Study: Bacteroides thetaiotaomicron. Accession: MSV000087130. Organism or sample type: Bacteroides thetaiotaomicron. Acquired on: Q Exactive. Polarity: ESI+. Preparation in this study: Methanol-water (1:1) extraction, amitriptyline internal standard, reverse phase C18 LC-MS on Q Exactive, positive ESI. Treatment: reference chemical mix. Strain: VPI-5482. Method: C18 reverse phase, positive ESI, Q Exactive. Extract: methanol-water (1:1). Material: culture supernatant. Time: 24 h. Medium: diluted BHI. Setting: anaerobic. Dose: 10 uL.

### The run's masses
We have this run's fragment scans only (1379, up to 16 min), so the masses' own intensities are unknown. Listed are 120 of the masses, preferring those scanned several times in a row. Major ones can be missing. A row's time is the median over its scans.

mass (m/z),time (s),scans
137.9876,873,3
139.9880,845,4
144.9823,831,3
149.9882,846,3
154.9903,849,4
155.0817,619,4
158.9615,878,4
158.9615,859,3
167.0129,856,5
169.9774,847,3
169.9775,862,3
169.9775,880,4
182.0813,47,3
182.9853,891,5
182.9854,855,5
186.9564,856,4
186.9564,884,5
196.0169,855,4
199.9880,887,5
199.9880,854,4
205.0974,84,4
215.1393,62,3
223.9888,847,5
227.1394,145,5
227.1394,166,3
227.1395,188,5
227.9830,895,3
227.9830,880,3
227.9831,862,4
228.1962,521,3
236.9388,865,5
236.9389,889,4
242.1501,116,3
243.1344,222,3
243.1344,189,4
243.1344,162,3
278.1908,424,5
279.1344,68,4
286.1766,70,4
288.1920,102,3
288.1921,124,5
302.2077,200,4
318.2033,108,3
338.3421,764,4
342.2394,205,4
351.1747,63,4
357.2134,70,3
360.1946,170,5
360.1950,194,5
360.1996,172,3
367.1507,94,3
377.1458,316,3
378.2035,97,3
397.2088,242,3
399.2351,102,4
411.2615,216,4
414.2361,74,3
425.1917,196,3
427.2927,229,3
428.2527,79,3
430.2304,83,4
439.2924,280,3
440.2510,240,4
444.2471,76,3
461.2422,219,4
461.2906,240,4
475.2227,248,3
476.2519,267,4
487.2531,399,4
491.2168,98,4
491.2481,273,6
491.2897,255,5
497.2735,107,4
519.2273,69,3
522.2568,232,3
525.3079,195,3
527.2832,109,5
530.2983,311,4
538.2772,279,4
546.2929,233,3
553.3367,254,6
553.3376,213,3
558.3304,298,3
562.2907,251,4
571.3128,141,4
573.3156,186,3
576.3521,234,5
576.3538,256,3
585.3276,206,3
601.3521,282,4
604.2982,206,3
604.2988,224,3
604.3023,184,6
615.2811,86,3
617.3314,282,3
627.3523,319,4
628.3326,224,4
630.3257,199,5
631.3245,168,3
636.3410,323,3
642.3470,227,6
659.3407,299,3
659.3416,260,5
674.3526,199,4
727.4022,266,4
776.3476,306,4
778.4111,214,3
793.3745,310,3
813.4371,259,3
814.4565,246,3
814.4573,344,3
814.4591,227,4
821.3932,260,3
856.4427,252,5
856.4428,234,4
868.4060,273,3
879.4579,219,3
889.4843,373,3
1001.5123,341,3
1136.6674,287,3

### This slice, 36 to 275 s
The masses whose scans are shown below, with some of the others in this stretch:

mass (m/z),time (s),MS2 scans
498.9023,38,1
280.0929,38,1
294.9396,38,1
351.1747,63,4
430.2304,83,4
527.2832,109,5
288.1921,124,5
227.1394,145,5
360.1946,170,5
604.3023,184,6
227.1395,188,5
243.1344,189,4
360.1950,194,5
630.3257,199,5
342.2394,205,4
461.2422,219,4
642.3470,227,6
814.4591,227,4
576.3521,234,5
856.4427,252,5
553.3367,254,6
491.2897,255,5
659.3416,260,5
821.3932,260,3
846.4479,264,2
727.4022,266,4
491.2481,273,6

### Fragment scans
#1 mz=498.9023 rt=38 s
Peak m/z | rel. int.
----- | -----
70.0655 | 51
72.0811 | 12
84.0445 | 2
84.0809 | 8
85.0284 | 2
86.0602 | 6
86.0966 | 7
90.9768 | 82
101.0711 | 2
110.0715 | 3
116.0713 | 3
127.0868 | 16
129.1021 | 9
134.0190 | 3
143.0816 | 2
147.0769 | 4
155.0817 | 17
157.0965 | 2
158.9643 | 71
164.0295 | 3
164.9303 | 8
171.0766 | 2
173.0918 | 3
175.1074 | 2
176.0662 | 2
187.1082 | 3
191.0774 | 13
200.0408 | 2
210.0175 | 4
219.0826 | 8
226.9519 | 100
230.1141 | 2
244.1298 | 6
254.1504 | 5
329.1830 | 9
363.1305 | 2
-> Likely salt cluster ion. A better scan would help confirm this.

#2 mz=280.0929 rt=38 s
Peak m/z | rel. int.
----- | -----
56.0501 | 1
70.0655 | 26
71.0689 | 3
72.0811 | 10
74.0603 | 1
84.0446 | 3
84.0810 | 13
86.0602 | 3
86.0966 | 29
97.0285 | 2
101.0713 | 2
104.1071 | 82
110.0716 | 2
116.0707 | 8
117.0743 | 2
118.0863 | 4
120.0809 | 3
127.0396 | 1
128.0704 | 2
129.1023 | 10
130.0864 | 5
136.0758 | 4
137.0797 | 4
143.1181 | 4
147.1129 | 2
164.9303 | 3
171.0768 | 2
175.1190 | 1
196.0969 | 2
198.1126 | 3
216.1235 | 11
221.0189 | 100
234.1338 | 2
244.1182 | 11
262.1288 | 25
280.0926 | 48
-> Tentatively Glycero-3-phosphocholine, C[N+](C)(C)CCOP(=O)([O-])OCC(O)CO (C8H20NO6P, [M+Na]+). Class: Glycerophospholipids.
Chance of each structure for C8H20NO6P [M+Na]+: Glycero-3-phosphocholine, C[N+](C)(C)CCOP(=O)([O-])OCC(O)CO (0.68); beta-glycerylphosphocholine, C[N+](C)(C)CCOP(=O)([O-])OC(CO)CO (0.08); not listed (0.24)
Peak assignments: 70.0655: C4H8N+; 72.0811: C4H10N+; 84.0810: C5H10N+; 86.0966: C5H12N+; 104.1071: C5H14NO+; 116.0707: C5H10NO2+; 118.0863: C5H12NO2+; 130.0864: C6H12NO2+; 221.0189: C5H11NaO6P+ (loss of C3H9N); 280.0926: C8H20NNaO6P+ precursor

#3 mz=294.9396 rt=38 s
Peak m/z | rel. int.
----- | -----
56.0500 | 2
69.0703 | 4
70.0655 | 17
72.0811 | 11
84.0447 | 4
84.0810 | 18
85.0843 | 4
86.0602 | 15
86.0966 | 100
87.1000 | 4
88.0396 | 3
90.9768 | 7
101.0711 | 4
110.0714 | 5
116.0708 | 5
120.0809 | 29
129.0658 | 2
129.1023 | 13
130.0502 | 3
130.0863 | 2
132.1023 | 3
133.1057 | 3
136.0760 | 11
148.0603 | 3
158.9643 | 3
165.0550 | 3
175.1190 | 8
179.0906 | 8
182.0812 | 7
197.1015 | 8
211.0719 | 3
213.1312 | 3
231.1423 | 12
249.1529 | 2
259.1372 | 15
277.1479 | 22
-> Likely salt cluster ion. A better scan would help confirm this.

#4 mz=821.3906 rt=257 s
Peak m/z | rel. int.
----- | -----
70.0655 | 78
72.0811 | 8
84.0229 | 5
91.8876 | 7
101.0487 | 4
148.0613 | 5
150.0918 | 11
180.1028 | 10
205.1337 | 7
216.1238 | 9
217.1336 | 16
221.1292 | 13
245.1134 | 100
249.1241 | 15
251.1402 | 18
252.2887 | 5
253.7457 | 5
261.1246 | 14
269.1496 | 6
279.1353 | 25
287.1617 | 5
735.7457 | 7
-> Tentative composition C38H57N6O14+.
Peak assignments: 70.0655: C4H8N+; 72.0811: C4H10N+; 150.0918: C9H12NO+; 180.1028: C10H14NO2+; 205.1337: C12H17N2O+; 217.1336: C13H17N2O+; 221.1292: C12H17N2O2+; 245.1134: C10H17N2O5+; 249.1241: C13H17N2O3+; 251.1402: C13H19N2O3+; 261.1246: C14H17N2O3+; 269.1496: C13H21N2O4+; 287.1617: C14H19N6O+

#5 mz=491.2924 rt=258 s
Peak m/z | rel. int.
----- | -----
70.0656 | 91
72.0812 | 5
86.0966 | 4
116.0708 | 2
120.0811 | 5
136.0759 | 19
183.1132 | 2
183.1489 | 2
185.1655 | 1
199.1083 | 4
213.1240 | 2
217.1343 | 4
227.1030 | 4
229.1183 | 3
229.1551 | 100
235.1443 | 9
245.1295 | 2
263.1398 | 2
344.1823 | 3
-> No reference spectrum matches. Formula candidates: C30H39N2O4+, score 0.10. Fragments with one fitting formula: 136.0759 C8H10NO+, 120.0811 C8H10N+, 72.0812 C4H10N+, 70.0656 C4H8N+.

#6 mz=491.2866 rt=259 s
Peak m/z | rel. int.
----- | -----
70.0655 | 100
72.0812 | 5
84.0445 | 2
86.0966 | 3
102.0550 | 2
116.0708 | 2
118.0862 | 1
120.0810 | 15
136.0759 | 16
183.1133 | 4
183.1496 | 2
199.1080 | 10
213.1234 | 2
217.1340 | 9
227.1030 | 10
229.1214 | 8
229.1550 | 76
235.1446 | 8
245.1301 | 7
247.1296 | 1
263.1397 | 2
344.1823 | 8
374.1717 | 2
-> Likely formula C25H38N4O6 ([M+H]+, ion C25H39N4O6+).
Chance of each structure for C25H38N4O6 [M+H]+: tyrosyl-l-valyl-l-prolyl-l-leucine, CC(C)CC(NC(=O)C1CCCN1C(=O)C(NC(=O)C(N)Cc1ccc(O)cc1)C(C)C)C(=O)O (0.18); CCC(C)C(NC(=O)C1CCCN1C(=O)C(NC(=O)C(N)Cc1ccc(O)cc1)C(C)C)C(=O)O (in silico) (0.03); not listed (0.79)
Peak assignments: 70.0655: C4H8N+; 72.0812: C4H10N+; 120.0810: C8H10N+; 136.0759: C8H10NO+; 183.1133: C9H15N2O2+; 199.1080: C9H15N2O3+; 217.1340: C13H17N2O+; 227.1030: C10H15N2O4+; 229.1550: C11H21N2O3+; 235.1446: C13H19N2O2+; 344.1823: C15H26N3O6+

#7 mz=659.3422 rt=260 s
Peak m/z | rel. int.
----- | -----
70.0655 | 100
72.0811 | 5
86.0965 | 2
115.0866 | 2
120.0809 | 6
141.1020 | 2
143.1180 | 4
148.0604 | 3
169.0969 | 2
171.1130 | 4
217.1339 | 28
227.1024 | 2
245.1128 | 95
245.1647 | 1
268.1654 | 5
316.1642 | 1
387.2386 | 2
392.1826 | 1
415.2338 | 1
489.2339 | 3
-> Likely CC(NC(=O)C(N)C(C)C)C(=O)N1CCCC1C(=O)NC(Cc1ccccc1)C(=O)N1CCCC1C(=O)NC(CCC(=O)O)C(=O)O or a close isomer (C32H46N6O9, [M+H]+). Class: Carboxylic acids and derivatives.
Peak assignments: 70.0655: C4H8N+; 72.0811: C4H10N+; 120.0809: C8H10N+; 217.1339: C13H17N2O+; 245.1128: C10H17N2O5+; 268.1654: C13H22N3O3+

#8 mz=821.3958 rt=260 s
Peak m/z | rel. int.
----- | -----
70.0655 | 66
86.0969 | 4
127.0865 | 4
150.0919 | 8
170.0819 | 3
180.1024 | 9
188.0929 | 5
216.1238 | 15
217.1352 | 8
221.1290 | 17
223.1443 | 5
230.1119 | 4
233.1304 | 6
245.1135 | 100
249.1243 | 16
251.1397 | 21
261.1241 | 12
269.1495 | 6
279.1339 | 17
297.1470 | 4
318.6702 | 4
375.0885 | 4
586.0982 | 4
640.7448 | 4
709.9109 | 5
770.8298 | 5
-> Tentative composition C38H57N6O14+.
Peak assignments: 70.0655: C4H8N+; 86.0969: C5H12N+; 150.0919: C9H12NO+; 180.1024: C10H14NO2+; 221.1290: C12H17N2O2+; 223.1443: C12H19N2O2+; 245.1135: C10H17N2O5+; 249.1243: C13H17N2O3+; 251.1397: C13H19N2O3+; 261.1241: C14H17N2O3+; 269.1495: C13H21N2O4+; 279.1339: C14H19N2O4+; 297.1470: C15H17N6O+

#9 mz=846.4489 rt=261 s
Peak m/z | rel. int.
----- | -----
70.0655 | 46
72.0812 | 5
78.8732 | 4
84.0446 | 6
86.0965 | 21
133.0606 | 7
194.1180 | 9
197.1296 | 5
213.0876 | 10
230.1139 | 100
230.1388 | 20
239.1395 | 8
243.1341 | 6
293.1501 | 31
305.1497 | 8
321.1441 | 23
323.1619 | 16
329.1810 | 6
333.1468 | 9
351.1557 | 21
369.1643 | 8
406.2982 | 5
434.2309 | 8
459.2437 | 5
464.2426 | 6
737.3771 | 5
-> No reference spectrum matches. No confident formula. Fragments with one fitting formula: 86.0965 C5H12N+, 84.0446 C4H6NO+, 70.0655 C4H8N+.

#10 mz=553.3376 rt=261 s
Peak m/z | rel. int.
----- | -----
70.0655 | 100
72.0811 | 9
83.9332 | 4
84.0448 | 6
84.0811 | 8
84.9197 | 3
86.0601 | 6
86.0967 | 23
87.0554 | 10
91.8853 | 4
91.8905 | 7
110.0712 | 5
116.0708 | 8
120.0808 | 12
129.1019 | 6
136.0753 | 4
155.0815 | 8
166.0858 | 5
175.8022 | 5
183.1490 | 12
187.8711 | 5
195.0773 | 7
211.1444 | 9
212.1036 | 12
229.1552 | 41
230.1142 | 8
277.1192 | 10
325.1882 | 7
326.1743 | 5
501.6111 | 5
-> Tentative composition C26H45N6O7+. A better scan would help confirm this.
Chance of each structure for C26H44N6O7 [M+H]+: CCC(C)C(NC(=O)C(C)NC(=O)CNC(=O)C1CCCN1C(=O)C1CCCN1C(=O)C(N)C(C)C)C(=O)O (0.14); not listed (0.86)
Peak assignments: 70.0655: C4H8N+; 72.0811: C4H10N+; 84.0448: C4H6NO+; 84.0811: C5H10N+; 86.0601: C4H8NO+; 86.0967: C5H12N+; 87.0554: C3H7N2O+; 110.0712: C5H8N3+; 116.0708: C5H10NO2+; 120.0808: C8H10N+; 129.1019: C6H13N2O+; 136.0753: C8H10NO+; 155.0815: C7H11N2O2+; 166.0858: C9H12NO2+; 183.1490: C10H19N2O+; 195.0773: C9H11N2O3+; 211.1444: C11H19N2O2+; 212.1036: C9H14N3O3+; 229.1552: C11H21N2O3+; 230.1142: C9H16N3O4+; 325.1882: C15H25N4O4+

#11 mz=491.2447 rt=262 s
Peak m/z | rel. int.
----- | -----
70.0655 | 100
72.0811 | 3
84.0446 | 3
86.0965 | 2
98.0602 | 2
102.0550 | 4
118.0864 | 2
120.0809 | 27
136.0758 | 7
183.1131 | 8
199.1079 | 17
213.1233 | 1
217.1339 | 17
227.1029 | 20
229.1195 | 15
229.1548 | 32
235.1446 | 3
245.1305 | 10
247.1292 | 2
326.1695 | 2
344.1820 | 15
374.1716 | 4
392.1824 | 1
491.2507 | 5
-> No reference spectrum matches. No confident formula. Fragments with one fitting formula: 136.0758 C8H10NO+, 120.0809 C8H10N+, 70.0655 C4H8N+.

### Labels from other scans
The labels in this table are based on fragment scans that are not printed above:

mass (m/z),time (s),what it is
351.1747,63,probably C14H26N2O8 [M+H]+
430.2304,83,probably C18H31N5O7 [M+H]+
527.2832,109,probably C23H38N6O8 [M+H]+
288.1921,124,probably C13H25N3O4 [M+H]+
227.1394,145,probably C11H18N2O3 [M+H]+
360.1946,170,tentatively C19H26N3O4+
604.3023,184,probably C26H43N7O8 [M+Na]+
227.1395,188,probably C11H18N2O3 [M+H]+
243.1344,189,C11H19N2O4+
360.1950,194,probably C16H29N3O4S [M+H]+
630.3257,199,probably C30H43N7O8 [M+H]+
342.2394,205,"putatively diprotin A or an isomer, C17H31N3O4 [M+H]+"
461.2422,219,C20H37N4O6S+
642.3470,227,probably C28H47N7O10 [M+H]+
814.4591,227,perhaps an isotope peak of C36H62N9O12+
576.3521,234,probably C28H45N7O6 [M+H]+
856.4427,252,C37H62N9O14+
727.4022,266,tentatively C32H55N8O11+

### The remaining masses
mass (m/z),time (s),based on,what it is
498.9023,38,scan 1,probably a salt cluster ion
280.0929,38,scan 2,"tentatively Glycero-3-phosphocholine, C8H20NO6P [M+Na]+"
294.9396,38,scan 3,probably a salt cluster ion
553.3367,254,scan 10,tentatively C26H45N6O7+
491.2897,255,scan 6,probably C25H38N4O6 [M+H]+
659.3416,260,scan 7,"likely CC(NC(=O)C(N)C(C)C)C(=O)N1CCCC1C(=O)NC(Cc1ccccc1)C(=O)N1CCCC1C(=O)NC(CCC(=O)O)C(=O)O or an isomer, C32H46N6O9 [M+H]+"
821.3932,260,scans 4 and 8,tentatively C38H57N6O14+
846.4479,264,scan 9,no label
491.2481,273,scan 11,no label